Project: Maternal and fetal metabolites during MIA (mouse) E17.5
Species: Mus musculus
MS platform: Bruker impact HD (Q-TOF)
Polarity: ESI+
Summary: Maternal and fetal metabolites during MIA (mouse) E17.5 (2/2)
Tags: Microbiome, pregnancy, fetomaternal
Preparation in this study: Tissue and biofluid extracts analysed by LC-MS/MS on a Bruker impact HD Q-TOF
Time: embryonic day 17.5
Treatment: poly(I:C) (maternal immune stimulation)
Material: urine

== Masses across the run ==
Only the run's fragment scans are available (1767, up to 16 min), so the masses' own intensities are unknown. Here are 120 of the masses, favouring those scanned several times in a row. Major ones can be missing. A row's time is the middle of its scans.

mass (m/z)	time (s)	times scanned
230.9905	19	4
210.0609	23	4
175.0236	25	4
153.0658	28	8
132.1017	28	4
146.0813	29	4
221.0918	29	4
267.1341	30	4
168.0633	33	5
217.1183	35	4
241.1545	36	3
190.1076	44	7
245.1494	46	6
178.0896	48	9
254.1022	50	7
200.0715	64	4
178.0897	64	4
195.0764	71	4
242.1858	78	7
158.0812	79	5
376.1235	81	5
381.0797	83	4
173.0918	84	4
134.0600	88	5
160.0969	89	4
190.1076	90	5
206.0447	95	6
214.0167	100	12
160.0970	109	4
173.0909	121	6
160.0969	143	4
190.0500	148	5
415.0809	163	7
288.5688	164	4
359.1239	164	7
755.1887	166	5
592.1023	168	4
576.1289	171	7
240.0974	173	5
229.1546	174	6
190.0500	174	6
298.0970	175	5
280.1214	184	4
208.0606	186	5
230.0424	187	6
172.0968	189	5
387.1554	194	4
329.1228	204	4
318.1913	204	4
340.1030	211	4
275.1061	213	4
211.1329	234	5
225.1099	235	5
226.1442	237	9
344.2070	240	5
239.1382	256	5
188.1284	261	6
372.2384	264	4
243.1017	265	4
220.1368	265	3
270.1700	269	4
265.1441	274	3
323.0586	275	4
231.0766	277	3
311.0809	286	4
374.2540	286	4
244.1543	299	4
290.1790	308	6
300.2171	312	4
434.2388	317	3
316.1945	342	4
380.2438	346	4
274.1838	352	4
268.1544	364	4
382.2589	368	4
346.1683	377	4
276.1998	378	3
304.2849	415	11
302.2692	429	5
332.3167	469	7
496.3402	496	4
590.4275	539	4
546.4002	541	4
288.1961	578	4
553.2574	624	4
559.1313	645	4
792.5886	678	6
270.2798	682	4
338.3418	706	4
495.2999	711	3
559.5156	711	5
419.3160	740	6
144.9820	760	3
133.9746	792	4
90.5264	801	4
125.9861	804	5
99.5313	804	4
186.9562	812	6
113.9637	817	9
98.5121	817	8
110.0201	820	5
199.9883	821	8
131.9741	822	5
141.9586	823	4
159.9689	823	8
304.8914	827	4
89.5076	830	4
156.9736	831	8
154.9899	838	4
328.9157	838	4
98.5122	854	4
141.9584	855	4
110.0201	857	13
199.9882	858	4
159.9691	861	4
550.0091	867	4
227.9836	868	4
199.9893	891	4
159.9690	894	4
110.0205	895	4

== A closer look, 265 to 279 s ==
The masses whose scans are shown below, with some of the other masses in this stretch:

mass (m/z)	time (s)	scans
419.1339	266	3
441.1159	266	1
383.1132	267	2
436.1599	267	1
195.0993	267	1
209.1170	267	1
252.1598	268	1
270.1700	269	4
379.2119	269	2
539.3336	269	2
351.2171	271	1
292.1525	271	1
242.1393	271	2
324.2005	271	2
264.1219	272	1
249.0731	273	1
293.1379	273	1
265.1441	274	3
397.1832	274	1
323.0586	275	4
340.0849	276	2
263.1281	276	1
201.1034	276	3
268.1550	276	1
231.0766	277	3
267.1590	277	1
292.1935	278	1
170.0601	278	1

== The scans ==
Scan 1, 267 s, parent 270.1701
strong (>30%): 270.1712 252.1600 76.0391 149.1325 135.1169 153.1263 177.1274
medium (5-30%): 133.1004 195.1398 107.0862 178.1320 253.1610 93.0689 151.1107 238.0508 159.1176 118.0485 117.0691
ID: Ion formula C14H24NO4+; adduct and structure open. Likely class: Carboxylic acids and derivatives.

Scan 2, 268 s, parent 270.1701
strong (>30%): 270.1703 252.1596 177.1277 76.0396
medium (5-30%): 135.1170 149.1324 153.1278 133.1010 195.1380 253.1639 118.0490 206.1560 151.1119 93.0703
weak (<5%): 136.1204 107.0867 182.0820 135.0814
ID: Ion formula C14H24NO4+; adduct and structure open. Likely class: Carboxylic acids and derivatives.

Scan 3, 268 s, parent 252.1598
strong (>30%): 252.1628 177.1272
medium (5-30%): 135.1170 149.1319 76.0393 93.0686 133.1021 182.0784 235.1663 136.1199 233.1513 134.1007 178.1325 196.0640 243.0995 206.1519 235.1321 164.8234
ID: Mass differences fit NH3 to 235.1321, C2H5NO2 to 177.1272. Low-mass fragments fit 135.1170 C10H15+, 133.1021 C10H13+, 76.0393 C2H6NO2+. Candidate ion formulas, none certain: C14H22NO3+, score 0.87. If right, neutral C14H21NO3, [M+H]+. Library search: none.

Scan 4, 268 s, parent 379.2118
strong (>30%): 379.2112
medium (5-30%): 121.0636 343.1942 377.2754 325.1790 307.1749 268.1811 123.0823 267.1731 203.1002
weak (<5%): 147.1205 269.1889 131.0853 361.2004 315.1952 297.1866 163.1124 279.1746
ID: Mass differences fit H2O to 361.2004, 3 H2O to 325.1790, CH2O2 + H2O to 315.1952. Likely formula C21H30O6 ([M+H]+, ion C21H31O6+).

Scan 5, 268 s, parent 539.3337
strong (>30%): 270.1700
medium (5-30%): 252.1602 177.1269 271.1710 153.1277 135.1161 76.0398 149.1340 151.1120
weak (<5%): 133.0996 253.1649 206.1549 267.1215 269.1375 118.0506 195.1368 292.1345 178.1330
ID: Ion formula C28H47N2O8+; adduct and structure open. Likely class: Carboxylic acids and derivatives.

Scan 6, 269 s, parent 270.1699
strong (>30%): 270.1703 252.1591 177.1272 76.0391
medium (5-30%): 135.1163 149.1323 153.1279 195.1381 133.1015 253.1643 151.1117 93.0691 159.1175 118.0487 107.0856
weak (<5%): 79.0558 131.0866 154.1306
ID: Ion formula C14H24NO4+; adduct and structure open. Likely class: Carboxylic acids and derivatives.

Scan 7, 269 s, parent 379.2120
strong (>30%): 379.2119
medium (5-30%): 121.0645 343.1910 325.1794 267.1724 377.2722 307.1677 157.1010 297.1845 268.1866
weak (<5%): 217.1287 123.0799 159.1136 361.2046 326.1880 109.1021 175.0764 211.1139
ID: Mass differences fit 2 H2O to 343.1910, 3 H2O to 325.1794. Fragment formulas: 343.1910 C21H27O4+, 325.1794 C21H25O3+, 267.1724 C19H23O+, 121.0645 C8H9O+. Likely formula C21H30O6 ([M+H]+, ion C21H31O6+).
Structure candidates for C21H30O6 [M+H]+, most likely first:
6-beta-Hydroxycortisol, CC12CCC(=O)C=C1C(O)CC1C2C(O)CC2(C)C1CCC2(O)C(=O)CO, p=19%
CC12CCC(=O)C=C1CCC1C2C(O)CC2(C)C1CC(O)C2(O)C(=O)CO, p=7%
CC(=O)C1CCC2(O)C3=CC(=O)C4CC(O)C(O)CC4(C)C3(O)CCC12C, p=5%
something else, p=69%

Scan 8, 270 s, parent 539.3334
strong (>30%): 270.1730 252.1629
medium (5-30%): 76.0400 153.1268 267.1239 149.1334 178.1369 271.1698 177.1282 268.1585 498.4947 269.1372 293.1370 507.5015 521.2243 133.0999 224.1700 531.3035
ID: Ion formula C28H47N2O8+; adduct and structure open. A better scan would help confirm this.

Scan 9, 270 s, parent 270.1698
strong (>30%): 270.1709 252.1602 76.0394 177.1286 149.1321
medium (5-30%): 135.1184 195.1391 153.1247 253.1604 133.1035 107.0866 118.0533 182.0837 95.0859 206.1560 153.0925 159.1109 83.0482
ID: Mass differences fit H2O to 252.1602, C2H5NO2 to 195.1391. Likely formula C14H23NO4 ([M+H]+, ion C14H24NO4+). Likely class: Carboxylic acids and derivatives.

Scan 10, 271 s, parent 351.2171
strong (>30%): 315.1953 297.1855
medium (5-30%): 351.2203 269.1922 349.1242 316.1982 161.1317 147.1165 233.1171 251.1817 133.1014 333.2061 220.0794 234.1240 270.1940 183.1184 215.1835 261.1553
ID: Mass differences fit 2 H2O to 315.1953, 3 H2O to 297.1855. Likely formula C20H30O5 ([M+H]+, ion C20H31O5+).

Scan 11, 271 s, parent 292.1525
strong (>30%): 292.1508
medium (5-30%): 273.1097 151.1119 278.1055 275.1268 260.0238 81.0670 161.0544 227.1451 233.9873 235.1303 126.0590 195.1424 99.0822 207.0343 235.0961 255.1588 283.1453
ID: Comes out with scan 9, and together they fit one molecule, C14H23NO4, as [M+H]+ there and [M+Na]+ here. That would make the ion C14H23NNaO4+.

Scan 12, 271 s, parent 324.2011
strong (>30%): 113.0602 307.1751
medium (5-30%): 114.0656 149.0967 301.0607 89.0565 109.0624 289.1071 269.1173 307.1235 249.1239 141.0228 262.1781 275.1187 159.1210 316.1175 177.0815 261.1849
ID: Mass differences fit NH3 to 307.1751. Candidate ion formulas, none certain: C14H30NO7+, score 0.52. If right, neutral C14H26O7, [M+NH4]+. Assuming C14H30NO7+: assigned product ions: 307.1751 C14H27O7+, 149.0967 C10H13O+, 113.0602 C6H9O2+. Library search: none.

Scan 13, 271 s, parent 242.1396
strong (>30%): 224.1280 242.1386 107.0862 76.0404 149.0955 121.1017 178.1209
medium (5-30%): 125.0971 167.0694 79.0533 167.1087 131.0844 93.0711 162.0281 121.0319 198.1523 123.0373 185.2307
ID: Mass differences fit H2O to 224.1280, C2H5NO2 to 167.1087. Fragments: 224.1280 C12H18NO3+, 107.0862 C8H11+. Tentatively the lipid FA 10:2;O amide of glycine (C12H19NO4, [M+H]+).

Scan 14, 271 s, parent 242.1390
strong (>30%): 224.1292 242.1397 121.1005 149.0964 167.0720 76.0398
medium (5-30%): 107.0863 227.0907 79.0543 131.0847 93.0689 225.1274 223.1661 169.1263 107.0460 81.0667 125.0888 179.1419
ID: Assigned ions: 224.1292 C12H18NO3+, 149.0964 C10H13O+, 121.1005 C9H13+. Likely formula C12H19NO4 ([M+H]+, ion C12H20NO4+). Likely class: Carboxylic acids and derivatives.

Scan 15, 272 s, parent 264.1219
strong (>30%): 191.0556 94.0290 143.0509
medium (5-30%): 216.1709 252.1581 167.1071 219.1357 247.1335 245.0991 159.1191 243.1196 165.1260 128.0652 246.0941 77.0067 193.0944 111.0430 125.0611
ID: Appears at about the same time as scan 13, and the two masses fit one molecule, C12H19NO4, as [M+H]+ there and [M+Na]+ here. Without that clue: Low-mass fragments fit 125.0611 C7H9O2+. No confident formula. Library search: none.

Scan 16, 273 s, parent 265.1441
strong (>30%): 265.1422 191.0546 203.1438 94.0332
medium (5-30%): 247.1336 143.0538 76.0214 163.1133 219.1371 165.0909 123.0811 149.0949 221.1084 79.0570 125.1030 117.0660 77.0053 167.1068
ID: Mass differences fit H2O to 247.1336, CH2O2 to 219.1371. Fragments: 247.1336 C15H19O3+, 219.1371 C14H19O2+, 203.1438 C14H19O+, 165.0909 C10H13O2+. Likely formula C15H20O4 ([M+H]+, ion C15H21O4+).

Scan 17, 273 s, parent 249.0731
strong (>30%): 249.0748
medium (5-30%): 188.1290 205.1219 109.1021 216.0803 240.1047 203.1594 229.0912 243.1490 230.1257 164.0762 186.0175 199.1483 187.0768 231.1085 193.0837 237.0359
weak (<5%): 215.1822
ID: Ion formula probably C11H14NaO5+. Another ion of the same compound would help confirm this.

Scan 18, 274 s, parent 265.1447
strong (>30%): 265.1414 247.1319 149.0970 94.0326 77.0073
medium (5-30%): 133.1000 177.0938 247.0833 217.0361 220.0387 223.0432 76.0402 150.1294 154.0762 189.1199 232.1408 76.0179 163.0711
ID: Fragments: 247.1319 C15H19O3+, 149.0970 C10H13O+. Ion formula probably C15H21O4+.

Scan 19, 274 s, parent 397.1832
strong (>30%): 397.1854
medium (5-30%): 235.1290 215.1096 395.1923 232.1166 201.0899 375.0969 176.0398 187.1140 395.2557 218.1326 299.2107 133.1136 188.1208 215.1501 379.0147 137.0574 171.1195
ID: Mass differences fit C6H10O5 to 235.1290. No confident formula. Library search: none.

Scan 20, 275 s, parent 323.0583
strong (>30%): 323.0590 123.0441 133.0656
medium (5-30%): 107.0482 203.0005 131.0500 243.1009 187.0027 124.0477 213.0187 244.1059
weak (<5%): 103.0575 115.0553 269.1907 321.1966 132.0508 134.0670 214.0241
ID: Fragment formulas: 133.0656 C9H9O+, 123.0441 C7H7O2+. Likely formula C15H14O6S ([M+H]+, ion C15H15O6S+).
Structure candidates for C15H14O6S [M+H]+, most likely first:
O=S(=O)(O)Oc1ccc(C2COc3cc(O)ccc3C2)cc1, p=31%
something else, p=69%

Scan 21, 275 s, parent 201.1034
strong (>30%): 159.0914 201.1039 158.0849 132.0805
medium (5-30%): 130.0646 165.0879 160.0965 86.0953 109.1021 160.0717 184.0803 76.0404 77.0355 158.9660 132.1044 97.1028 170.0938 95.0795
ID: Ion formula probably C12H13N2O+.

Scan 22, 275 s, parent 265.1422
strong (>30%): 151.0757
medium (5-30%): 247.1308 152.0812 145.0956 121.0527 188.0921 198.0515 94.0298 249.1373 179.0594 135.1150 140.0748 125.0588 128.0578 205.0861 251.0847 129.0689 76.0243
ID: Mass differences fit H2O to 247.1308. Ion formula probably C15H21O4+. A better scan would help confirm this.

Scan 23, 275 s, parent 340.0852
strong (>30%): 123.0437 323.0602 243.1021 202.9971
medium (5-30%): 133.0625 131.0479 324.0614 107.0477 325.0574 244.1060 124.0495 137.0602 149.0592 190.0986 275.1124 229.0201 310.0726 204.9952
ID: Comes out with scan 20, and together they fit one molecule, C15H14O6S, as [M+H]+ there and [M+NH4]+ here. That would make the ion C15H18NO6S+.

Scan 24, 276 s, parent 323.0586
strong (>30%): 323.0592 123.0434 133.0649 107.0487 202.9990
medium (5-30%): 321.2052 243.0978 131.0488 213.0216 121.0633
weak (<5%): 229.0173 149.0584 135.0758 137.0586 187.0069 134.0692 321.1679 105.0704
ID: Likely formula C15H14O6S ([M+H]+, ion C15H15O6S+).
Structure candidates for C15H14O6S [M+H]+, most likely first:
O=S(=O)(O)Oc1ccc(C2COc3cc(O)ccc3C2)cc1, p=31%
something else, p=69%

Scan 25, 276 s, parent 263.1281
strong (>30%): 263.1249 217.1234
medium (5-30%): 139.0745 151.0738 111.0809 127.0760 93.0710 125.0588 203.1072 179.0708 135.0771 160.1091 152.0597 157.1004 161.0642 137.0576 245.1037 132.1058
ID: Mass differences fit CH2O2 to 217.1234, C2H4O2 to 203.1072. Low-mass fragments fit 93.0710 C7H9+. No confident formula. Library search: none.

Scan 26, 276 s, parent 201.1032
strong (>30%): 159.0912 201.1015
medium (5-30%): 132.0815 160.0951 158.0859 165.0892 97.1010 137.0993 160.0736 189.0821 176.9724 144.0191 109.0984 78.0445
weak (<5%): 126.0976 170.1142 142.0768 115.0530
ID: Fragments: 159.0912 C10H11N2+, 132.0815 C9H10N+. Ion formula probably C12H13N2O+.

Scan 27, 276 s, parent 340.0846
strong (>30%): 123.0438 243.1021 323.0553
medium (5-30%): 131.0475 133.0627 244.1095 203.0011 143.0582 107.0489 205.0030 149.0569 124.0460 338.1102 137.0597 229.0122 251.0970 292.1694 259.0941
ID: Comes out with scan 20, and together they fit one molecule, C15H14O6S, as [M+H]+ there and [M+NH4]+ here. That would make the ion C15H18NO6S+.
Structure candidates for C15H14O6S [M+NH4]+, most likely first:
O=S(=O)(O)Oc1ccc(C2COc3cc(O)ccc3C2)cc1, p=24%
O=S(=O)(O)Oc1cccc(C2COc3cc(O)ccc3C2)c1 (in silico), p=3%
O=S(=O)(O)Oc1ccc2c(c1)OCC(c1ccc(O)cc1)C2 (in silico), p=3%
something else, p=70%

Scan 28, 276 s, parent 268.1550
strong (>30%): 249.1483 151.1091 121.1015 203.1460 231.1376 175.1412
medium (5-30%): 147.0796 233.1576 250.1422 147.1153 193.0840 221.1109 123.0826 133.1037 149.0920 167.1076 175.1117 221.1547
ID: Fragment formulas: 250.1422 C14H20NO3+, 175.1117 C12H15O+, 167.1076 C10H15O2+, 147.0796 C10H11O+, 121.1015 C9H13+. Ion formula probably C14H22NO4+.

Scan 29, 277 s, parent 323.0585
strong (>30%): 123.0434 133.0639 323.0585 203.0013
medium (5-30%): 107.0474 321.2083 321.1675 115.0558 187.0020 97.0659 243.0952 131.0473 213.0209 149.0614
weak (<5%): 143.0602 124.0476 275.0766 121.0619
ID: Likely formula C15H14O6S ([M+H]+, ion C15H15O6S+). A better scan would help confirm this.
Structure candidates for C15H14O6S [M+H]+, most likely first:
O=S(=O)(O)Oc1ccc(C2COc3cc(O)ccc3C2)cc1, p=30%
something else, p=70%

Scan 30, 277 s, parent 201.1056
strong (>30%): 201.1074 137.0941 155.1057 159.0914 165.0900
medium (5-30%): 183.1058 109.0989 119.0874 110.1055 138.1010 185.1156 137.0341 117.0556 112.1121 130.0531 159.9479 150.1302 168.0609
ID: Low-mass fragments fit 112.1121 C7H14N+. No confident formula. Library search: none.

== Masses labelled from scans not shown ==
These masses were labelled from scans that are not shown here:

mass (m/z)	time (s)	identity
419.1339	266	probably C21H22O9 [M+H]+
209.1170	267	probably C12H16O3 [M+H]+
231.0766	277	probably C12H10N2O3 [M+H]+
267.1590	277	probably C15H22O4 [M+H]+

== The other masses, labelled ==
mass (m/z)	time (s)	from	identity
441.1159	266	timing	probably [M+Na]+ of the molecule that gives 419.1339 (C21H22O9)
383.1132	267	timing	probably [M+H-2H2O]+ of the molecule that gives 419.1339 (C21H22O9)
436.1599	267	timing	probably [M+NH4]+ of the molecule that gives 419.1339 (C21H22O9)
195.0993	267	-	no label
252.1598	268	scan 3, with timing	probably [M+H-H2O]+ of the molecule that gives 270.1700 (C14H23NO4)
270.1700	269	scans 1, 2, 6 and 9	probably C14H23NO4 [M+H]+
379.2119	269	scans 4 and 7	probably C21H30O6 [M+H]+
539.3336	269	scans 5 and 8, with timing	probably [2M+H]+ of the molecule that gives 270.1700 (C14H23NO4)
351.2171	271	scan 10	probably C20H30O5 [M+H]+
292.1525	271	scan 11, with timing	probably [M+Na]+ of the molecule that gives 270.1700 (C14H23NO4)
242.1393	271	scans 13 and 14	tentatively FA 10:2;O amide of glycine, C12H19NO4 [M+H]+
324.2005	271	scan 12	no label
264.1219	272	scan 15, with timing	probably [M+Na]+ of the molecule that gives 242.1393 (tentatively FA 10:2;O amide of glycine)
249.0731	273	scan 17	tentatively C11H14NaO5+
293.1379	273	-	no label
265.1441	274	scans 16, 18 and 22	probably C15H20O4 [M+H]+
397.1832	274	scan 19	no label
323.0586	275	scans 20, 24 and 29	probably C15H14O6S [M+H]+
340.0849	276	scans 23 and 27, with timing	probably [M+NH4]+ of the molecule that gives 323.0586 (C15H14O6S)
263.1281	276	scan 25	no label
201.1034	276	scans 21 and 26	tentatively C12H13N2O+
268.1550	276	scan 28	tentatively C14H22NO4+
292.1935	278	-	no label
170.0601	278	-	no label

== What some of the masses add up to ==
- At 266 s, 4 masses probably come from one molecule, C21H22O9: 419.1339 [M+H]+, 441.1159 [M+Na]+, 436.1599 [M+NH4]+ and 383.1132 [M+H-2H2O]+.
- At 269 s, 4 masses probably come from one molecule, C14H23NO4: 270.1700 [M+H]+, 292.1525 [M+Na]+, 252.1598 [M+H-H2O]+ and 539.3336 [2M+H]+.
- At 271 s, 2 masses probably come from one molecule, tentatively FA 10:2;O amide of glycine (C12H19NO4): 242.1393 [M+H]+ and 264.1219 [M+Na]+.
- At 275 s, 2 masses probably come from one molecule, C15H14O6S: 323.0586 [M+H]+ and 340.0849 [M+NH4]+.